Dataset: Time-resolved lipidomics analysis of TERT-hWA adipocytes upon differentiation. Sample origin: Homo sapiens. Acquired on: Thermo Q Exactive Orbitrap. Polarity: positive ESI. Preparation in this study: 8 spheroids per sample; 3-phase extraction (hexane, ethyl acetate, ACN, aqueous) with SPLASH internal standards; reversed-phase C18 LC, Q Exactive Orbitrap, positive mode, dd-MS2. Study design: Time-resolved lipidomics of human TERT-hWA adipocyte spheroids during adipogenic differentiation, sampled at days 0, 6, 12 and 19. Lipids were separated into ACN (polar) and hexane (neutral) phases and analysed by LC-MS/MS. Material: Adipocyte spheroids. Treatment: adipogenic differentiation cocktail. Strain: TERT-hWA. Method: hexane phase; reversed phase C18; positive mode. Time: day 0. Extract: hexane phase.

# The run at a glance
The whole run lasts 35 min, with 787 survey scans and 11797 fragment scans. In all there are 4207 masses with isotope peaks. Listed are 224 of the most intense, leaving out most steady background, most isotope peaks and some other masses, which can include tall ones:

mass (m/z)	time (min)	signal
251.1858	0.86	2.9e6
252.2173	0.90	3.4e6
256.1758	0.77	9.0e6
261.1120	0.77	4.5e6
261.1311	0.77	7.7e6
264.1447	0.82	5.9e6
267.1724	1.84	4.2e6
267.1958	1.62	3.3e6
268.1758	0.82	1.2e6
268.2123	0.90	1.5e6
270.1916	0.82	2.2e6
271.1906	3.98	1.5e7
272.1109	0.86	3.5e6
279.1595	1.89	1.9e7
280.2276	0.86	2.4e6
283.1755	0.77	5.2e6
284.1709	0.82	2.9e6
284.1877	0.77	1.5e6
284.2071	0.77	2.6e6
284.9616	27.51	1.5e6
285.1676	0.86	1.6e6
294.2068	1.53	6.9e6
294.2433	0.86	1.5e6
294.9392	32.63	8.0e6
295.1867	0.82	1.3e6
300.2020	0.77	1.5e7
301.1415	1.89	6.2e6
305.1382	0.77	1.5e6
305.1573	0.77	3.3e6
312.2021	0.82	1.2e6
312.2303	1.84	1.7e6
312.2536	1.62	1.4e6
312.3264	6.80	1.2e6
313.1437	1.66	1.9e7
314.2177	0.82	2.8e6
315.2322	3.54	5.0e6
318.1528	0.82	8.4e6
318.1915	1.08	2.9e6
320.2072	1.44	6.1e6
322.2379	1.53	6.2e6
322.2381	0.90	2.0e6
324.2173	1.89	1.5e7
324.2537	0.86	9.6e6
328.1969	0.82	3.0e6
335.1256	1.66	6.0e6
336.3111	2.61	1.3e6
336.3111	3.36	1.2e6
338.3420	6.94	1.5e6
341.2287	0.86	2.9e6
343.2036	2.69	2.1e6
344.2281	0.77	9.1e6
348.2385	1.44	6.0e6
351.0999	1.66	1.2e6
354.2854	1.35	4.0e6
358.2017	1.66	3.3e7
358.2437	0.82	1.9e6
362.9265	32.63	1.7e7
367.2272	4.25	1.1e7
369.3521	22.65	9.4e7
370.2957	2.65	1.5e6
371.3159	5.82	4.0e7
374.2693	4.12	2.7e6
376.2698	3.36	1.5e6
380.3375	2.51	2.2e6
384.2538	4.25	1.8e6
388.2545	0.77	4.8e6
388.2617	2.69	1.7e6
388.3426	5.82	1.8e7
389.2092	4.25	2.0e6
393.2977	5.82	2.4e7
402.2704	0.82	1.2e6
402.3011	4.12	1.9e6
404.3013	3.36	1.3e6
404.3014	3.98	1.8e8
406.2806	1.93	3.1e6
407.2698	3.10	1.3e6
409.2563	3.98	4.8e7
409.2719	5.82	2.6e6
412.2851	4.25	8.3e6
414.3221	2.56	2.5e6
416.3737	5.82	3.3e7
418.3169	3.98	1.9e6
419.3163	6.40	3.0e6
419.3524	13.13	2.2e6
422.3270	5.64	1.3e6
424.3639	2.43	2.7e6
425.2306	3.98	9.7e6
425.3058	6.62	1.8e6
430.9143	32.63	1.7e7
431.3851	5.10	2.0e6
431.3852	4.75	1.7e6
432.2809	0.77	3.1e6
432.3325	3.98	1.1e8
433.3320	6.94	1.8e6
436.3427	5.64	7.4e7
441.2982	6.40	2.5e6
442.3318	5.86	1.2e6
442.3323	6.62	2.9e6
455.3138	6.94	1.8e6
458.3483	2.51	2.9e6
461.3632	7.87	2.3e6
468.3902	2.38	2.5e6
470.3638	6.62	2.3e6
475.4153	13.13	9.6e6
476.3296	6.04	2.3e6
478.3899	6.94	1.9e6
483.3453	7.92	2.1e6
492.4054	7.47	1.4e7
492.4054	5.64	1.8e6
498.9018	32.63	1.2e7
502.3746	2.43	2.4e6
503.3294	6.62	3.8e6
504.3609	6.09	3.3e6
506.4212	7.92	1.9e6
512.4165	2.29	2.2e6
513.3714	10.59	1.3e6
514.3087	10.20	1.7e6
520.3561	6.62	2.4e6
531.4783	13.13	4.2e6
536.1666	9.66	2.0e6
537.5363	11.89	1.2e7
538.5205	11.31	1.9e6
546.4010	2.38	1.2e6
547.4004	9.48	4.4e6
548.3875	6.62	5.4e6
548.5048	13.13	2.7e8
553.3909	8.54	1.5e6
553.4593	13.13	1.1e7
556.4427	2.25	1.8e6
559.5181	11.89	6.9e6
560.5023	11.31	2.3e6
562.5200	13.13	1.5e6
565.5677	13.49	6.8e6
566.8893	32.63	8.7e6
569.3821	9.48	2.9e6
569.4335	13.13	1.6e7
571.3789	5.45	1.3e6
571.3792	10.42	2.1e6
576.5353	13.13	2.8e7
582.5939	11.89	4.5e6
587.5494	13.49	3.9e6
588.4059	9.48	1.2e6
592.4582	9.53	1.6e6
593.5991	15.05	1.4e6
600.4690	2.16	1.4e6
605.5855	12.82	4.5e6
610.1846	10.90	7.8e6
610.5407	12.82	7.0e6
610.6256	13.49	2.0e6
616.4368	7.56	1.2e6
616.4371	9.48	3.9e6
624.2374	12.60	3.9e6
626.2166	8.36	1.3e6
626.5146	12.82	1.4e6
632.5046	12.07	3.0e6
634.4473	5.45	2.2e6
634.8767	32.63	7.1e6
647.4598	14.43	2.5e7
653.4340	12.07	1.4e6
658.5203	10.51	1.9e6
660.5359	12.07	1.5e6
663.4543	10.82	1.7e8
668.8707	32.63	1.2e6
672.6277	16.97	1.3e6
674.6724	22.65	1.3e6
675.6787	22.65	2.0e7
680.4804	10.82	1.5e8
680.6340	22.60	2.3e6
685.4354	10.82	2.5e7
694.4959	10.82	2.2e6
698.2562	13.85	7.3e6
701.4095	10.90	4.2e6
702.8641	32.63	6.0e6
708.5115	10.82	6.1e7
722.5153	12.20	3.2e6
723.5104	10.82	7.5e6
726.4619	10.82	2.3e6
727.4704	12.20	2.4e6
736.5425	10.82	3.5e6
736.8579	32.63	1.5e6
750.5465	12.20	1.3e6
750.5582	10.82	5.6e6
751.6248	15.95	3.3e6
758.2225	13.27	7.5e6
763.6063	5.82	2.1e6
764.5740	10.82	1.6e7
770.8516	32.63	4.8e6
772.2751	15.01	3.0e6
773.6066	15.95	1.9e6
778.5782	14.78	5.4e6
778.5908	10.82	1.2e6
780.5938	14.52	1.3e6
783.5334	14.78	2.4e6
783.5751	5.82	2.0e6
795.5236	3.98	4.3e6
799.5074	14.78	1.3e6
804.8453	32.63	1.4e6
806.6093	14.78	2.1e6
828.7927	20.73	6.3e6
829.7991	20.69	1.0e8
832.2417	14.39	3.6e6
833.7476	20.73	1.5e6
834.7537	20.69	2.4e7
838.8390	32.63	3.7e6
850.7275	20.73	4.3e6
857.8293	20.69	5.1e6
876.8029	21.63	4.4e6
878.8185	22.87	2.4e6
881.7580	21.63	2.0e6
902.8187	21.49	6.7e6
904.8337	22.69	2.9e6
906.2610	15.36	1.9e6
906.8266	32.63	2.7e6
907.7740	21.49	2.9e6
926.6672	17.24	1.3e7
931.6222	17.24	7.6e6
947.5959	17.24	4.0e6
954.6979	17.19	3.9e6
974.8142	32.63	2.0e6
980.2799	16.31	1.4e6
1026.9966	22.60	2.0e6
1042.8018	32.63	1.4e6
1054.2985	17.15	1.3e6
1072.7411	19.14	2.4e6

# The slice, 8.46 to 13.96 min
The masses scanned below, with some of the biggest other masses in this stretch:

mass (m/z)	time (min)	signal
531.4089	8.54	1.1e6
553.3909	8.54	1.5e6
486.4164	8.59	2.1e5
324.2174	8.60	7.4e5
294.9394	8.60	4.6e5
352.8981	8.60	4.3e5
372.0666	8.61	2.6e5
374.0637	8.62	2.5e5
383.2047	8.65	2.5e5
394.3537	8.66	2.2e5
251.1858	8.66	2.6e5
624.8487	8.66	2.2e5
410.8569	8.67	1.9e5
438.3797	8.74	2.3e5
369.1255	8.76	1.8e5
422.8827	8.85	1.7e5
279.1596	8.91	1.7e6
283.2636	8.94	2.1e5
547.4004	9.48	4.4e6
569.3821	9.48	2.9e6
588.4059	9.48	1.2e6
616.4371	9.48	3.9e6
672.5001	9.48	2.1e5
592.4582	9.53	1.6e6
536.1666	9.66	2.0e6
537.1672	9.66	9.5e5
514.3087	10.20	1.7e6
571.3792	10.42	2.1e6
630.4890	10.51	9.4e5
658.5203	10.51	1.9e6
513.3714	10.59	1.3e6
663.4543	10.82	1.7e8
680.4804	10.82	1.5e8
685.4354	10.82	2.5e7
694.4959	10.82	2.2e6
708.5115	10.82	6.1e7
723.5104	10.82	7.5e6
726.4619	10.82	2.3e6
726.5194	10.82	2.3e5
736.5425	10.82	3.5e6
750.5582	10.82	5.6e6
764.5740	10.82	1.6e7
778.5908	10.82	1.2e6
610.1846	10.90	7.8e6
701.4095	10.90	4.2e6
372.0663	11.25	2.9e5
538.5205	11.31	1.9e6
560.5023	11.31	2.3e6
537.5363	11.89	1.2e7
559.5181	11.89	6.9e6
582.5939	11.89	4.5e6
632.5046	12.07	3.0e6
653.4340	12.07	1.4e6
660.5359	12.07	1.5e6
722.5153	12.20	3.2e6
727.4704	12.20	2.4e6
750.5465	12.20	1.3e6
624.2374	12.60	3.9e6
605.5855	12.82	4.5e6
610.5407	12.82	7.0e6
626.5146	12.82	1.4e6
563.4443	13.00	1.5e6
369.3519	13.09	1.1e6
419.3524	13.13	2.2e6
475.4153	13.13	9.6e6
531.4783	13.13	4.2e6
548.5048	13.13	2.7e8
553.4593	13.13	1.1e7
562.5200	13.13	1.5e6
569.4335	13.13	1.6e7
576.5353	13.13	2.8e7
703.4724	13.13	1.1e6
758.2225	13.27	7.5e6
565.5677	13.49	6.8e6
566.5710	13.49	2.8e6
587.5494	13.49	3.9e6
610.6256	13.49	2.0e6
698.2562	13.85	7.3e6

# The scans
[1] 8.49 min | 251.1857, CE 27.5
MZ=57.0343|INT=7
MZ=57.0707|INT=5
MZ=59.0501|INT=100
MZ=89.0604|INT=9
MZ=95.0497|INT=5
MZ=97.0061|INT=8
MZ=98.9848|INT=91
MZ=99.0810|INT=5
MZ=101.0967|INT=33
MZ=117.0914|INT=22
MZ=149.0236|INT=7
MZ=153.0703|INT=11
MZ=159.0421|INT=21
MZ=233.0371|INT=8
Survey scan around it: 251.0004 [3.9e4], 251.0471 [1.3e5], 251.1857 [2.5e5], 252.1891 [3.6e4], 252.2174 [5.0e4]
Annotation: C12H27O5+; most likely C12H26O5 as [M+H]+. No structure assigned. (p = 0.98). Likely class: Organooxygen compounds.
Peaks:
- 57.0343 = C3H5O+
- 57.0707 = C4H9+ (loss of C8H18O5)
- 59.0501 = C3H7O+ (loss of C9H20O4)
- 89.0604 = C4H9O2+ (loss of C8H18O3)
- 95.0497 = C6H7O+
- 99.0810 = C6H11O+
- 101.0967 = C6H13O+ (loss of C6H14O4)
- 117.0914 = C6H13O2+ (loss of C6H14O3)
Ranked candidates for C12H26O5 [M+H]+:
- 31% Tetrapropylene glycol, CC(O)COC(C)COC(C)COC(C)CO
- 6% 1-[2-[2-(2-hydroxypropoxy)propoxy]propoxy]propan-2-ol, CC(O)COCC(C)OCC(C)OCC(C)O
- 5% 3-[3-[3-(3-hydroxypropoxy)propoxy]propoxy]propan-1-ol, OCCCOCCCOCCCOCCCO
- 3% CC(O)COC(C)COCC(C)OCC(C)O
- 55% none of these

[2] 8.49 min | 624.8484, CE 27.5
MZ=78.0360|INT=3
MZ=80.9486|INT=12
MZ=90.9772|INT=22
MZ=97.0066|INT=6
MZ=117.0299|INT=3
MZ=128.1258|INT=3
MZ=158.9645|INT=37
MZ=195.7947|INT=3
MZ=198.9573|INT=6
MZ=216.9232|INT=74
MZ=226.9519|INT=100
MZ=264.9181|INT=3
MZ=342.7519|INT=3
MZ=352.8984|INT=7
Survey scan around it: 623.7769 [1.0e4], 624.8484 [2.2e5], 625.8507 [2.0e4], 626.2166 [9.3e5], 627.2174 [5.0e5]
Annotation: Reads as inorganic or metal-containing ion. (p = 0.80)

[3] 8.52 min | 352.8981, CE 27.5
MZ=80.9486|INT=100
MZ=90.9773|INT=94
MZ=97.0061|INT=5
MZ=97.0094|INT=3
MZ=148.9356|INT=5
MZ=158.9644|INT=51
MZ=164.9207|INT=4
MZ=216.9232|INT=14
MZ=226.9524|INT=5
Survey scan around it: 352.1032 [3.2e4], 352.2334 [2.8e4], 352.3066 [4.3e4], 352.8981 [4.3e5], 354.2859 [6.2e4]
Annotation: Reads as inorganic or metal-containing ion. (p = 0.80)

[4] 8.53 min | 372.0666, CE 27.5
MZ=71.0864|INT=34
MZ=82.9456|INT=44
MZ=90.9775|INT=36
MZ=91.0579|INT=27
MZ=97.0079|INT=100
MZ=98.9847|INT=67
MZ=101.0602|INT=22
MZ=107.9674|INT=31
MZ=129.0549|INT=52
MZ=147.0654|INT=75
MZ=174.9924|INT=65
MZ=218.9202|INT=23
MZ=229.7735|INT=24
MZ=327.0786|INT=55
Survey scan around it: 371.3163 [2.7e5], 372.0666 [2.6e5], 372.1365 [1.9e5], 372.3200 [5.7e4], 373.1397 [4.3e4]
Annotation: Ranked ion formulas (unconfirmed): C15H19NO6PS+, score 0.20. Low-mass fragments fit 147.0654 C6H11O4+, 129.0549 C6H9O3+, 101.0602 C5H9O2+. The spectrum may be mixed.

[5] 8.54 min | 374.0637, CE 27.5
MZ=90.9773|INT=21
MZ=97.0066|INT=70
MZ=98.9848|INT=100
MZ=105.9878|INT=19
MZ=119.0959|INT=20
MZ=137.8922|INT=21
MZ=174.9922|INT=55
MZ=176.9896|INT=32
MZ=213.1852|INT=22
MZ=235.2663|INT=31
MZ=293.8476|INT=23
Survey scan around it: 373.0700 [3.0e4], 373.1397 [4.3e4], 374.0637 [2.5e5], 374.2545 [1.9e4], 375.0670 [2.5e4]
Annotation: Reads as inorganic or metal-containing ion. This scan alone may not settle the call. (p = 0.78)

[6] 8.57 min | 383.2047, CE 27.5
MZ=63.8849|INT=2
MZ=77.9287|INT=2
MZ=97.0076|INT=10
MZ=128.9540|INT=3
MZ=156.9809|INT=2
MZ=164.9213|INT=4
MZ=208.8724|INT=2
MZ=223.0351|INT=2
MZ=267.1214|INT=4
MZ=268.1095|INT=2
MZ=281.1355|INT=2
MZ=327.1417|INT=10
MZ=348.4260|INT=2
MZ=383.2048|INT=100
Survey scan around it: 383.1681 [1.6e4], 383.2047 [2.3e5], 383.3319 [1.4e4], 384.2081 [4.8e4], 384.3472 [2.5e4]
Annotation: Composition C18H32NaO7+; not identified further. This scan alone may not settle the call.

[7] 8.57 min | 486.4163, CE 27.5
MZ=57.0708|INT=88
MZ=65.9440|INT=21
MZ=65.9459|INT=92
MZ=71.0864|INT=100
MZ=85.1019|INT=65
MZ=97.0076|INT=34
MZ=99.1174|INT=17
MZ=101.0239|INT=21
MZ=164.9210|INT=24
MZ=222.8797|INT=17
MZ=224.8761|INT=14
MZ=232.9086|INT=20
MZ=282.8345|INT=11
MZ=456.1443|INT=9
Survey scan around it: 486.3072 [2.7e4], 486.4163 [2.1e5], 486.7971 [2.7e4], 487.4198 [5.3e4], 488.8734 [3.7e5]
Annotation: C28H56NO5+; most likely C28H52O5 as [M+NH4]+. No structure assigned. This scan alone may not settle the call. (p = 0.92).
Peaks:
- 57.0708 = C4H9+
- 71.0864 = C5H11+
- 85.1019 = C6H13+
- 99.1174 = C7H15+
- 101.0239 = C4H5O3+

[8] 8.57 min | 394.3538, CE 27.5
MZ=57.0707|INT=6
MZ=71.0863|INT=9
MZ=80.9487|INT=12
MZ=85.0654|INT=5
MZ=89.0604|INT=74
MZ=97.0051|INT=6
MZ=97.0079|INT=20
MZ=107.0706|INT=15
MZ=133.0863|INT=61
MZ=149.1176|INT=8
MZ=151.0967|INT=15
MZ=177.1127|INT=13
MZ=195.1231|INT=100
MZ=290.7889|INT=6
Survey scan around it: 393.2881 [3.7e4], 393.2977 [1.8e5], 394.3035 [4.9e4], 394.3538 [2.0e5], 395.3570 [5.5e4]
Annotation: C21H48NO5+; most likely C21H44O5 as [M+NH4]+. No structure assigned. (p = 0.96). Likely class: Organooxygen compounds.
Peaks:
- 57.0707 = C4H9+
- 71.0863 = C5H11+
- 85.0654 = C5H9O+
- 107.0706 = C4H11O3+
- 149.1176 = C7H17O3+
- 151.0967 = C6H15O4+
- 195.1231 = C8H19O5+ (loss of C13H29N)
Ranked candidates for C21H44O5 [M+NH4]+:
- 13% 2-[2-[2-(2-tridecoxyethoxy)ethoxy]ethoxy]ethanol, CCCCCCCCCCCCCOCCOCCOCCOCCO
- 6% 2-[2-[2-(2-tridecan-7-yloxyethoxy)ethoxy]ethoxy]ethanol, CCCCCCC(CCCCCC)OCCOCCOCCOCCO
- 4% CCCCCCCCCCCC(C)OCCOCCOCCOCCO (in silico)
- 77% none of these

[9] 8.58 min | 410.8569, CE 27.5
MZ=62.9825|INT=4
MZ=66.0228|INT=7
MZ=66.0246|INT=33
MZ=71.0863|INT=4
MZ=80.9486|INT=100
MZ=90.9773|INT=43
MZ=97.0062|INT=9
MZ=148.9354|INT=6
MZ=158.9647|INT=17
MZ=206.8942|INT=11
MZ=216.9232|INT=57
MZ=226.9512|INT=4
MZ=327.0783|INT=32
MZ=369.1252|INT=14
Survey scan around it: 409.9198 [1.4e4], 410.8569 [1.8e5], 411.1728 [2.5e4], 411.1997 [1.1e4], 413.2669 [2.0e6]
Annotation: Reads as inorganic or metal-containing ion. (p = 0.80)

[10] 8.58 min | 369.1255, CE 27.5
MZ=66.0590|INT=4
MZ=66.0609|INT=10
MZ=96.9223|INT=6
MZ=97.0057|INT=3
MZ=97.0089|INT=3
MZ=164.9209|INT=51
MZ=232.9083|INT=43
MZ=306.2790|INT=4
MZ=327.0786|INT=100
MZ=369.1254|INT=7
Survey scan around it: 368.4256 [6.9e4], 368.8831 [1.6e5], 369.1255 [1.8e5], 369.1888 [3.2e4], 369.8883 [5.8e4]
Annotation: C21H22O4P+; most likely C21H21O4P as [M+H]+. No structure assigned. Much of the strong signal is not assigned to this ion. The spectrum may be mixed.

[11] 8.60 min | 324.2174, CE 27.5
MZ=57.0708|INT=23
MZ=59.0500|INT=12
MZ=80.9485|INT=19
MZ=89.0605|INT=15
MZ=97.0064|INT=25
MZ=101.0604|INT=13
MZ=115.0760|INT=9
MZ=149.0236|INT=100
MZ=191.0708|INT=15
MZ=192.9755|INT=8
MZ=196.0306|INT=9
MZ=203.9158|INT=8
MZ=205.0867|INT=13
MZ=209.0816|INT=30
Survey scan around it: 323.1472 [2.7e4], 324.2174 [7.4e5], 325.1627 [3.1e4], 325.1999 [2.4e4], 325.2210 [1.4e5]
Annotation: C18H30NO4+; most likely C18H26O4 as [M+NH4]+. No structure assigned. (p = 0.72). Likely class: Benzene and substituted derivatives.
Peaks:
- 57.0708 = C4H9+
- 59.0500 = C3H7O+
- 101.0604 = C5H9O2+
- 115.0760 = C6H11O2+
- 149.0236 = C8H5O3+
- 209.0816 = C11H13O4+ (loss of C7H17N)
Ranked candidates for C18H26O4 [M+NH4]+:
- 16% 2-O-heptyl 1-O-propyl benzene-1,2-dicarboxylate, CCCCCCCOC(=O)c1ccccc1C(=O)OCCC
- 6% CCCOC(=O)c1ccccc1C(=O)OC(C(C)C)C(C)C
- 5% 4-O-heptyl 1-O-propyl benzene-1,4-dicarboxylate, CCCCCCCOC(=O)c1ccc(C(=O)OCCC)cc1
- 3% 3-O-heptyl 1-O-propyl benzene-1,3-dicarboxylate, CCCCCCCOC(=O)c1cccc(C(=O)OCCC)c1
- 70% none of these

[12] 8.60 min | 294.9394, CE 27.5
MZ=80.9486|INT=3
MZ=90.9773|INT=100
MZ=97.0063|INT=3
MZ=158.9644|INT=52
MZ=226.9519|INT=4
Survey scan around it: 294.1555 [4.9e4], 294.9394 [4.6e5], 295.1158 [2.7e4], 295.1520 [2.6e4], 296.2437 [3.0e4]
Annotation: Reads as salt cluster ion. (p = 0.80)

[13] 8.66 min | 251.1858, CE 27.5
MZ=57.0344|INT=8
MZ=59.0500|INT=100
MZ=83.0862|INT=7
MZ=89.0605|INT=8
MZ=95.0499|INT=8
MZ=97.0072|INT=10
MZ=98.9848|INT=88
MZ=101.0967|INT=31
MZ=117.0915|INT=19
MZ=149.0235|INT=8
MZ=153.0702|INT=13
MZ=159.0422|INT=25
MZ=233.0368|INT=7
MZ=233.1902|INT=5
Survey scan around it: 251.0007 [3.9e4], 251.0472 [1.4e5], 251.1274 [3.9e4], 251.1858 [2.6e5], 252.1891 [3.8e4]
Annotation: C12H27O5+; most likely C12H26O5 as [M+H]+. No structure assigned. (p = 0.98). Likely class: Organooxygen compounds.
Peaks:
- 57.0344 = C3H5O+
- 59.0500 = C3H7O+ (loss of C9H20O4)
- 83.0862 = C6H11+
- 89.0605 = C4H9O2+ (loss of C8H18O3)
- 95.0499 = C6H7O+
- 101.0967 = C6H13O+ (loss of C6H14O4)
- 117.0915 = C6H13O2+ (loss of C6H14O3)
Ranked candidates for C12H26O5 [M+H]+:
- 31% Tetrapropylene glycol, CC(O)COC(C)COC(C)COC(C)CO
- 6% 1-[2-[2-(2-hydroxypropoxy)propoxy]propoxy]propan-2-ol, CC(O)COCC(C)OCC(C)OCC(C)O
- 5% 3-[3-[3-(3-hydroxypropoxy)propoxy]propoxy]propan-1-ol, OCCCOCCCOCCCOCCCO
- 3% CC(O)COC(C)COCC(C)OCC(C)O
- 55% none of these

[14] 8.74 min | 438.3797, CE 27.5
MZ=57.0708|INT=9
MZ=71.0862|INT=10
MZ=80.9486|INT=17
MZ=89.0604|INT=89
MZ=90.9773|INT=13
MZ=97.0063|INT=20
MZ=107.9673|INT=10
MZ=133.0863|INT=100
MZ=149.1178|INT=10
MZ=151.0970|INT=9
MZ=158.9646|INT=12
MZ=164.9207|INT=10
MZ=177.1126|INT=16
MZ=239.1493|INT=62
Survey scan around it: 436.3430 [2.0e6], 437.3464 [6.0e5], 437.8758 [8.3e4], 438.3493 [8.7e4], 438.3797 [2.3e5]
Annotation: C23H52NO6+; most likely C23H48O6 as [M+NH4]+. No structure assigned. (p = 0.91). Likely class: Organooxygen compounds.
Peaks:
- 57.0708 = C4H9+
- 71.0862 = C5H11+
- 149.1178 = C7H17O3+
- 151.0970 = C6H15O4+
- 239.1493 = C10H23O6+ (loss of C13H29N)

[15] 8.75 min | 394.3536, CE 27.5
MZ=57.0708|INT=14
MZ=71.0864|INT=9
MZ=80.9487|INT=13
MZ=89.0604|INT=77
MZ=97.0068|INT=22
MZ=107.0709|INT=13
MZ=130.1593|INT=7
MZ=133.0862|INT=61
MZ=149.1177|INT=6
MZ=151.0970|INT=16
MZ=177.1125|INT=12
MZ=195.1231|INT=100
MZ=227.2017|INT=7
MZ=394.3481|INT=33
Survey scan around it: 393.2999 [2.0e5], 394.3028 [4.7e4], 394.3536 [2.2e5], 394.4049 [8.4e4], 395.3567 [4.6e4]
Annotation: C21H48NO5+; most likely C21H44O5 as [M+NH4]+. No structure assigned. (p = 0.95). Likely class: Organooxygen compounds.
Peaks:
- 57.0708 = C4H9+
- 71.0864 = C5H11+
- 107.0709 = C4H11O3+
- 149.1177 = C7H17O3+
- 151.0970 = C6H15O4+
- 195.1231 = C8H19O5+ (loss of C13H29N)
Ranked candidates for C21H44O5 [M+NH4]+:
- 13% 2-[2-[2-(2-tridecoxyethoxy)ethoxy]ethoxy]ethanol, CCCCCCCCCCCCCOCCOCCOCCOCCO
- 6% 2-[2-[2-(2-tridecan-7-yloxyethoxy)ethoxy]ethoxy]ethanol, CCCCCCC(CCCCCC)OCCOCCOCCOCCO
- 4% CCCCCCCCCCCC(C)OCCOCCOCCOCCO (in silico)
- 77% none of these

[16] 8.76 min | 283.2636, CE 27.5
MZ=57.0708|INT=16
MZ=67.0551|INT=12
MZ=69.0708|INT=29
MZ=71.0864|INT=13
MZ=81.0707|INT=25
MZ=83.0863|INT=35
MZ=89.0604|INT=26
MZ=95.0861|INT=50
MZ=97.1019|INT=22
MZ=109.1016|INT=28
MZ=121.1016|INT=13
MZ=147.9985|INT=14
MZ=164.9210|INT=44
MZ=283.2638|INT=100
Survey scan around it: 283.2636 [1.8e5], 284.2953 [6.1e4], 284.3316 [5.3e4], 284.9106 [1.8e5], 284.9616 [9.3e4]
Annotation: C18H35O2+; most likely C18H34O2 as [M+H]+. No structure assigned. (p = 0.91).
Peaks:
- 57.0708 = C4H9+
- 67.0551 = C5H7+
- 69.0708 = C5H9+
- 71.0864 = C5H11+
- 81.0707 = C6H9+
- 83.0863 = C6H11+
- 95.0861 = C7H11+ (loss of C11H24O2)
- 97.1019 = C7H13+ (loss of C11H22O2)
- 109.1016 = C8H13+ (loss of C10H22O2)
- 121.1016 = C9H13+
- 283.2638 = C18H35O2+ (precursor)

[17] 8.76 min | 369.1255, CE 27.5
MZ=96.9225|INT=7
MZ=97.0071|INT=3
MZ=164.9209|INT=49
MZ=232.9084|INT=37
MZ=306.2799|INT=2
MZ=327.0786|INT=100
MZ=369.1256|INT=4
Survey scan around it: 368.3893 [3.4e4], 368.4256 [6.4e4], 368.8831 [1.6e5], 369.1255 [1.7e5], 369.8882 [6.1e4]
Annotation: C21H22O4P+; most likely C21H21O4P as [M+H]+. No structure assigned. (p = 0.96). Likely class: Organic phosphoric acids and derivatives.
Peaks:
- 327.0786 = C18H16O4P+ (loss of C3H6)
- 369.1256 = C21H22O4P+ (precursor)
Ranked candidates for C21H21O4P [M+H]+:
- 24% 2-Isopropylphenyl diphenyl phosphate, CC(C)c1ccccc1OP(=O)(Oc1ccccc1)Oc1ccccc1
- 7% diphenyl (4-propan-2-ylphenyl) phosphate, CC(C)c1ccc(OP(=O)(Oc2ccccc2)Oc2ccccc2)cc1
- 69% none of these

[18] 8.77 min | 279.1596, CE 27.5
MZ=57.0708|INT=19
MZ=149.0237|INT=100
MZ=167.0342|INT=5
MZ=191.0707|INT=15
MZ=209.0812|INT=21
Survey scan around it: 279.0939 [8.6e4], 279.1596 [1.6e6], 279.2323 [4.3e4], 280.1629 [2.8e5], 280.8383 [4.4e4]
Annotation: C16H23O4+; most likely C16H22O4 as [M+H]+. No structure assigned. (p = 0.96). Likely class: Benzene and substituted derivatives.
Peaks:
- 57.0708 = C4H9+
- 149.0237 = C8H5O3+ (loss of C8H18O)
- 167.0342 = C8H7O4+ (loss of C8H16)
- 191.0707 = C11H11O3+ (loss of C5H12O)
- 209.0812 = C11H13O4+ (loss of C5H10)
Ranked candidates for C16H22O4 [M+H]+:
- 6% 2-O-pentan-2-yl 1-O-propyl benzene-1,2-dicarboxylate, CCCOC(=O)c1ccccc1C(=O)OC(C)CCC
- 4% Dibutyl phthalate, CCCCOC(=O)c1ccccc1C(=O)OCCCC
- 3% Diisobutyl phthalate, CC(C)COC(=O)c1ccccc1C(=O)OCC(C)C
- 87% none of these

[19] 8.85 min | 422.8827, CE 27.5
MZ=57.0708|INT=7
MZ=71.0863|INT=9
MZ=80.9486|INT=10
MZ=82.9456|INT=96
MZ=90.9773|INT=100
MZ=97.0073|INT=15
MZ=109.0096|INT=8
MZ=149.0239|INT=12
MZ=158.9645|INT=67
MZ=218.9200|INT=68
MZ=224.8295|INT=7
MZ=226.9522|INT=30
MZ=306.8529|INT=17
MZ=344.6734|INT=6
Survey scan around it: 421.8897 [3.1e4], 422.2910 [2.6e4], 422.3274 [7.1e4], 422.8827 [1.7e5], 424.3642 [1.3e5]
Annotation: Reads as inorganic or metal-containing ion. (p = 0.80)

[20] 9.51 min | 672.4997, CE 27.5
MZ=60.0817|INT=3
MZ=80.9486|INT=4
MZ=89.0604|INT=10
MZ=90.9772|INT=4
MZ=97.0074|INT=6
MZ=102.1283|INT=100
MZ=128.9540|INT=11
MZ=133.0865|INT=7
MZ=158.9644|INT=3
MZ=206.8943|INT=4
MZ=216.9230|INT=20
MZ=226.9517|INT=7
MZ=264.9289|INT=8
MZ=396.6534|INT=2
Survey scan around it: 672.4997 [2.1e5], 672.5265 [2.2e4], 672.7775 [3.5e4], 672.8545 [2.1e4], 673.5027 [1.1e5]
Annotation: Low-mass fragments fit 133.0865 C6H13O3+, 102.1283 C6H16N+, 89.0604 C4H9O2+.

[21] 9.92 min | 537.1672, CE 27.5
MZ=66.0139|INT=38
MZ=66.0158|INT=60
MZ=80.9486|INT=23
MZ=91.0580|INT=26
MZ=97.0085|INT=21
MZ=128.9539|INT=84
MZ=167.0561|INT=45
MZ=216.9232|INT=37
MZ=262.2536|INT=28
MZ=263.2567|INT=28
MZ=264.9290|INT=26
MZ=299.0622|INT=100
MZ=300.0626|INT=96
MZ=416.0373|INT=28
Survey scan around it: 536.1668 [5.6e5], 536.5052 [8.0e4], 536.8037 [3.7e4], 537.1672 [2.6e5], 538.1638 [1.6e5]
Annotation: Reads as siloxane background ion. This scan alone may not settle the call. (p = 0.93)

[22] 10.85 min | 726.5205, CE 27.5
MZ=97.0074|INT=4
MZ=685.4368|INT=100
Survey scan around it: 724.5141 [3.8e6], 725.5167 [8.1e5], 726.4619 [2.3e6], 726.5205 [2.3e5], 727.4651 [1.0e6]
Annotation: Composition C39H78KNO6P+; not identified further. This ion alone may not settle the call. Much of the strong signal is not assigned to this ion. The spectrum may be mixed.

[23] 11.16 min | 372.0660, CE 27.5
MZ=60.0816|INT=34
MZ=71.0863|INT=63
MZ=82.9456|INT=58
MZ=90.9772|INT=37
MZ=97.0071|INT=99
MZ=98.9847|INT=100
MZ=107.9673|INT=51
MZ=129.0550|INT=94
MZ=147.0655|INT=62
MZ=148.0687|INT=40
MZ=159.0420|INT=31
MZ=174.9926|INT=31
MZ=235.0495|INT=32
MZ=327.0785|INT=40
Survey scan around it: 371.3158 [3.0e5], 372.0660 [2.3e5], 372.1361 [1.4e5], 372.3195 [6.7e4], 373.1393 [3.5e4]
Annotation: Low-mass fragments fit 147.0655 C6H11O4+, 129.0550 C6H9O3+. The spectrum may be mixed.

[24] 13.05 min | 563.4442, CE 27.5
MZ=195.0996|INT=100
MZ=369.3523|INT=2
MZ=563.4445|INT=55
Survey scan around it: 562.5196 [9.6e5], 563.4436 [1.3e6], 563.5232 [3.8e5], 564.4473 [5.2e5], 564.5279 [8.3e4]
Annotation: Tentatively CC(=O)CCCCCCC(=O)OC1CCC2(C)C(=CCC3C2CCC2(C)C(C(C)CCCC(C)C)CCC32)C1 or a related isomer (C36H60O3, [M+Na]+). (p = 0.50).
Peaks:
- 195.0996 = C9H16NaO3+
- 563.4445 = C36H60NaO3+ (precursor)
Ranked candidates for C36H60O3 [M+Na]+:
- 33% CC(=O)CCCCCCC(=O)OC1CCC2(C)C(=CCC3C2CCC2(C)C(C(C)CCCC(C)C)CCC32)C1
- 22% CC(C)CCCC(C)C1CCC2C3CC=C4CC(OC(=O)CCCCCCCC=O)CCC4(C)C3CCC12C
- 6% CC(C)CCCC(C)C1CCC2C3CC=C4CC(OC(=O)CCC(=O)CC(C)(C)C)CCC4(C)C3CCC12C
- 39% none of these

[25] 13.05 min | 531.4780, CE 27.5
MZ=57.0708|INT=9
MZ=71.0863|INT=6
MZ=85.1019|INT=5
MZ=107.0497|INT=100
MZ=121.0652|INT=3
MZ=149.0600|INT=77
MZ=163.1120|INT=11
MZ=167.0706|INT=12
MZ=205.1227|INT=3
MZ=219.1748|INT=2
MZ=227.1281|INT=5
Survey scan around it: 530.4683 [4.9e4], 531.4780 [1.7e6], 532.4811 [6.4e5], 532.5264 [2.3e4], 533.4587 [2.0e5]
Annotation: Likely Irganox 1076, CCCCCCCCCCCCCCCCCCOC(=O)CCc1cc(C(C)(C)C)c(O)c(C(C)(C)C)c1 or a close isomer (C35H62O3, [M+H]+). (p = 0.77).
Peaks:
- 57.0708 = C4H9+
- 71.0863 = C5H11+
- 85.1019 = C6H13+
- 107.0497 = C7H7O+
- 149.0600 = C9H9O2+
- 163.1120 = C11H15O+
- 167.0706 = C9H11O3+

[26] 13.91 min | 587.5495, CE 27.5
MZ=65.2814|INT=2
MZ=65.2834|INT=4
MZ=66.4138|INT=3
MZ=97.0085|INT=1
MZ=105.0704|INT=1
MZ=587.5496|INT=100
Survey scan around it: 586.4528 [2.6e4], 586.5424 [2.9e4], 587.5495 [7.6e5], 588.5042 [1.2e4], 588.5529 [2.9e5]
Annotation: Composition C36H72N2NaO2+; not identified further. This ion alone may not settle the call.

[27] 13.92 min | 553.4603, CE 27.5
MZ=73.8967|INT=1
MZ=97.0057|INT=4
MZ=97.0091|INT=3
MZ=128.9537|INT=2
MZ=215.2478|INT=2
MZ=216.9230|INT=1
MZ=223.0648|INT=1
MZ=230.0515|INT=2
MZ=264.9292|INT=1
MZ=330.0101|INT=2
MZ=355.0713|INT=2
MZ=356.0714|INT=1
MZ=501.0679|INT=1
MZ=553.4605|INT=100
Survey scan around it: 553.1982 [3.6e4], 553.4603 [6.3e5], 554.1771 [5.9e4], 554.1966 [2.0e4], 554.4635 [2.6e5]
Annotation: This mass peaks at the same time as that of scan 25, and together they fit one molecule, C35H62O3, as [M+H]+ there and [M+Na]+ here. The ion is then C35H62NaO3+.

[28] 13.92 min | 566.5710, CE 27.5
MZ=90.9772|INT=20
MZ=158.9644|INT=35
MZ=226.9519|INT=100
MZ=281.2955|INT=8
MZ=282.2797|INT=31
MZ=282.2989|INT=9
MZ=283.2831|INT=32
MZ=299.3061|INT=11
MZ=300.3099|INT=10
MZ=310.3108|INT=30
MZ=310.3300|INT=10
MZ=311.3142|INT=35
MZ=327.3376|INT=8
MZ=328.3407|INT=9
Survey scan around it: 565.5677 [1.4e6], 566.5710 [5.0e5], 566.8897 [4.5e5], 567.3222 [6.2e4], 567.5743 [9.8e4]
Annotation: Composition C36H73N2O2+; not identified further. What was isolated is the M+1 isotope of that ion.

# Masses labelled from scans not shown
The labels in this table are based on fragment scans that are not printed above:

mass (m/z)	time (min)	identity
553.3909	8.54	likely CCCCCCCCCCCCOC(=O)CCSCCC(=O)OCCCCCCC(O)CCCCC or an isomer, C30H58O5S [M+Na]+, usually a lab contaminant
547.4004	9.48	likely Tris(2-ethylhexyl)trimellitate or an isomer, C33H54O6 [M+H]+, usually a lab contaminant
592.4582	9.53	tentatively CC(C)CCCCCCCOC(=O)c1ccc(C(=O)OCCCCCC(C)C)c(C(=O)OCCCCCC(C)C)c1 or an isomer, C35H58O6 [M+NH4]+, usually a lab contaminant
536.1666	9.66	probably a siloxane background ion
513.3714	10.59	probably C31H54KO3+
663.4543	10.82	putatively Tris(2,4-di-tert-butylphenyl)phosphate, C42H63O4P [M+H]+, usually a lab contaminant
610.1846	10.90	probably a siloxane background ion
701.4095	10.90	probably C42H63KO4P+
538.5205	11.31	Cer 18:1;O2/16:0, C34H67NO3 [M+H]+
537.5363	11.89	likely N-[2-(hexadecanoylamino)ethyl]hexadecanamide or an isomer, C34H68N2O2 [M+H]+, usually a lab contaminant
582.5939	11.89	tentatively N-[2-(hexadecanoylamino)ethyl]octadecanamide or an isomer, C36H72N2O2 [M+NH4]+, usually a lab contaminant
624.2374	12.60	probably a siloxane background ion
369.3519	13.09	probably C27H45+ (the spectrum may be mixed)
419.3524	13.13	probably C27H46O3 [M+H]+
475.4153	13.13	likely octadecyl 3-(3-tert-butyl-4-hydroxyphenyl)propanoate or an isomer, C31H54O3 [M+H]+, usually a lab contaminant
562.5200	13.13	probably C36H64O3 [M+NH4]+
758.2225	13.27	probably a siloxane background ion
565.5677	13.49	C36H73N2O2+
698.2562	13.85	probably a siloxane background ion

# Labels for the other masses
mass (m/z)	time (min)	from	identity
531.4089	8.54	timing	probably [M+H]+ of the molecule that gives 553.3909 (likely CCCCCCCCCCCCOC(=O)CCSCCC(=O)OCCCCCCC(O)CCCCC or an isomer), usually a lab contaminant
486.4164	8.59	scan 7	probably C28H52O5 [M+NH4]+
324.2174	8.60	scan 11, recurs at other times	probably C18H26O4 [M+NH4]+ (perhaps background, or a peak's tail)
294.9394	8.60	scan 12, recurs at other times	probably a salt cluster ion (perhaps background, or a peak's tail)
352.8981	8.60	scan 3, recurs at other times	probably an inorganic or metal-containing ion (perhaps background, or a peak's tail)
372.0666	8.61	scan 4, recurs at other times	unknown (perhaps background, or a peak's tail)
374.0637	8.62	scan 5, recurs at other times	probably an inorganic or metal-containing ion (perhaps background, or a peak's tail)
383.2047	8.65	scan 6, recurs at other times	probably C18H32NaO7+ (perhaps background, or a peak's tail)
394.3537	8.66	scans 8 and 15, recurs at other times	probably C21H44O5 [M+NH4]+ (perhaps background, or a peak's tail)
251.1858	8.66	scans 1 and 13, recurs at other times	probably C12H26O5 [M+H]+ (perhaps background, or a peak's tail)
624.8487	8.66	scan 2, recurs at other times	probably an inorganic or metal-containing ion (perhaps background, or a peak's tail)
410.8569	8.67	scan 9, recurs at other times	probably an inorganic or metal-containing ion (perhaps background, or a peak's tail)
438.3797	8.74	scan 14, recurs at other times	probably C23H48O6 [M+NH4]+ (perhaps background, or a peak's tail)
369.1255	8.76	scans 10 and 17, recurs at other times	probably C21H21O4P [M+H]+ (the spectrum may be mixed) (perhaps background, or a peak's tail)
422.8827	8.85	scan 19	probably an inorganic or metal-containing ion
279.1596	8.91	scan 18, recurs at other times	probably C16H22O4 [M+H]+ (perhaps background, or a peak's tail)
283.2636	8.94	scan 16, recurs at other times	probably C18H34O2 [M+H]+ (perhaps background, or a peak's tail)
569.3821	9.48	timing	probably [M+Na]+ of the molecule that gives 547.4004 (likely Tris(2-ethylhexyl)trimellitate or an isomer), usually a lab contaminant
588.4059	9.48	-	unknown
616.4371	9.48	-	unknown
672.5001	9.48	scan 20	unknown
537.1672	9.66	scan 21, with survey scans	probably an isotope peak of 536.1666
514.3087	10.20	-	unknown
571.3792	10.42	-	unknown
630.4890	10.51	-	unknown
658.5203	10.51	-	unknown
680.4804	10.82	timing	probably [M+NH4]+ of the molecule that gives 663.4543 (putatively Tris(2,4-di-tert-butylphenyl)phosphate), usually a lab contaminant
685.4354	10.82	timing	probably [M+Na]+ of the molecule that gives 663.4543 (putatively Tris(2,4-di-tert-butylphenyl)phosphate), usually a lab contaminant
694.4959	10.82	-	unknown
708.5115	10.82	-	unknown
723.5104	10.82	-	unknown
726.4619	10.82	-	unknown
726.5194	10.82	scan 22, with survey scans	probably an isotope peak of 723.5104, and not the ion that its scan alone suggests
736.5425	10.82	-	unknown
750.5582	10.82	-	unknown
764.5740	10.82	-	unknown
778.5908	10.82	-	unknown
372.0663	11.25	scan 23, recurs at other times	unknown (perhaps background, or a peak's tail)
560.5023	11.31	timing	probably [M+Na]+ of the molecule that gives 538.5205 (Cer 18:1;O2/16:0)
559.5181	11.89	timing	probably [M+Na]+ of the molecule that gives 537.5363 (likely N-[2-(hexadecanoylamino)ethyl]hexadecanamide or an isomer), usually a lab contaminant
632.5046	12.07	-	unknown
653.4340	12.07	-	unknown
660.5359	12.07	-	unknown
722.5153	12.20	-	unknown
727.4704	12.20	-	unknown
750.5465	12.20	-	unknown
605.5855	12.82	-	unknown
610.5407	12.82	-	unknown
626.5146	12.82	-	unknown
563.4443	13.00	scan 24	tentatively CC(=O)CCCCCCC(=O)OC1CCC2(C)C(=CCC3C2CCC2(C)C(C(C)CCCC(C)C)CCC32)C1 or an isomer, C36H60O3 [M+Na]+
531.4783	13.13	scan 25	likely Irganox 1076 or an isomer, C35H62O3 [M+H]+, usually a lab contaminant
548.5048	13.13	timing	probably [M+NH4]+ of the molecule that gives 531.4783 (likely Irganox 1076 or an isomer), usually a lab contaminant
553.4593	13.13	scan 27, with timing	probably [M+Na]+ of the molecule that gives 531.4783 (likely Irganox 1076 or an isomer), usually a lab contaminant
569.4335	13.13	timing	probably [M+K]+ of the molecule that gives 531.4783 (likely Irganox 1076 or an isomer), usually a lab contaminant
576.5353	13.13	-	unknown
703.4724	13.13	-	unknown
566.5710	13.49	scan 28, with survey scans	probably an isotope peak of 565.5677
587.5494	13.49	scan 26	probably C36H72N2NaO2+
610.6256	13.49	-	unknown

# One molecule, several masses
- At 8.54 min, 2 masses probably come from one molecule, likely CCCCCCCCCCCCOC(=O)CCSCCC(=O)OCCCCCCC(O)CCCCC or an isomer (C30H58O5S), usually a lab contaminant: 553.3909 [M+Na]+ and 531.4089 [M+H]+.
- At 9.48 min, 2 masses probably come from one molecule, likely Tris(2-ethylhexyl)trimellitate or an isomer (C33H54O6), usually a lab contaminant: 547.4004 [M+H]+ and 569.3821 [M+Na]+.
- At 10.82 min, 3 masses probably come from one molecule, putatively Tris(2,4-di-tert-butylphenyl)phosphate (C42H63O4P), usually a lab contaminant: 663.4543 [M+H]+, 685.4354 [M+Na]+ and 680.4804 [M+NH4]+.
- At 11.31 min, 2 masses probably come from one molecule, Cer 18:1;O2/16:0 (C34H67NO3): 538.5205 [M+H]+ and 560.5023 [M+Na]+.
- At 11.89 min, 2 masses probably come from one molecule, likely N-[2-(hexadecanoylamino)ethyl]hexadecanamide or an isomer (C34H68N2O2), usually a lab contaminant: 537.5363 [M+H]+ and 559.5181 [M+Na]+.
- At 13.13 min, 4 masses probably come from one molecule, likely Irganox 1076 or an isomer (C35H62O3), usually a lab contaminant: 531.4783 [M+H]+, 553.4593 [M+Na]+, 548.5048 [M+NH4]+ and 569.4335 [M+K]+.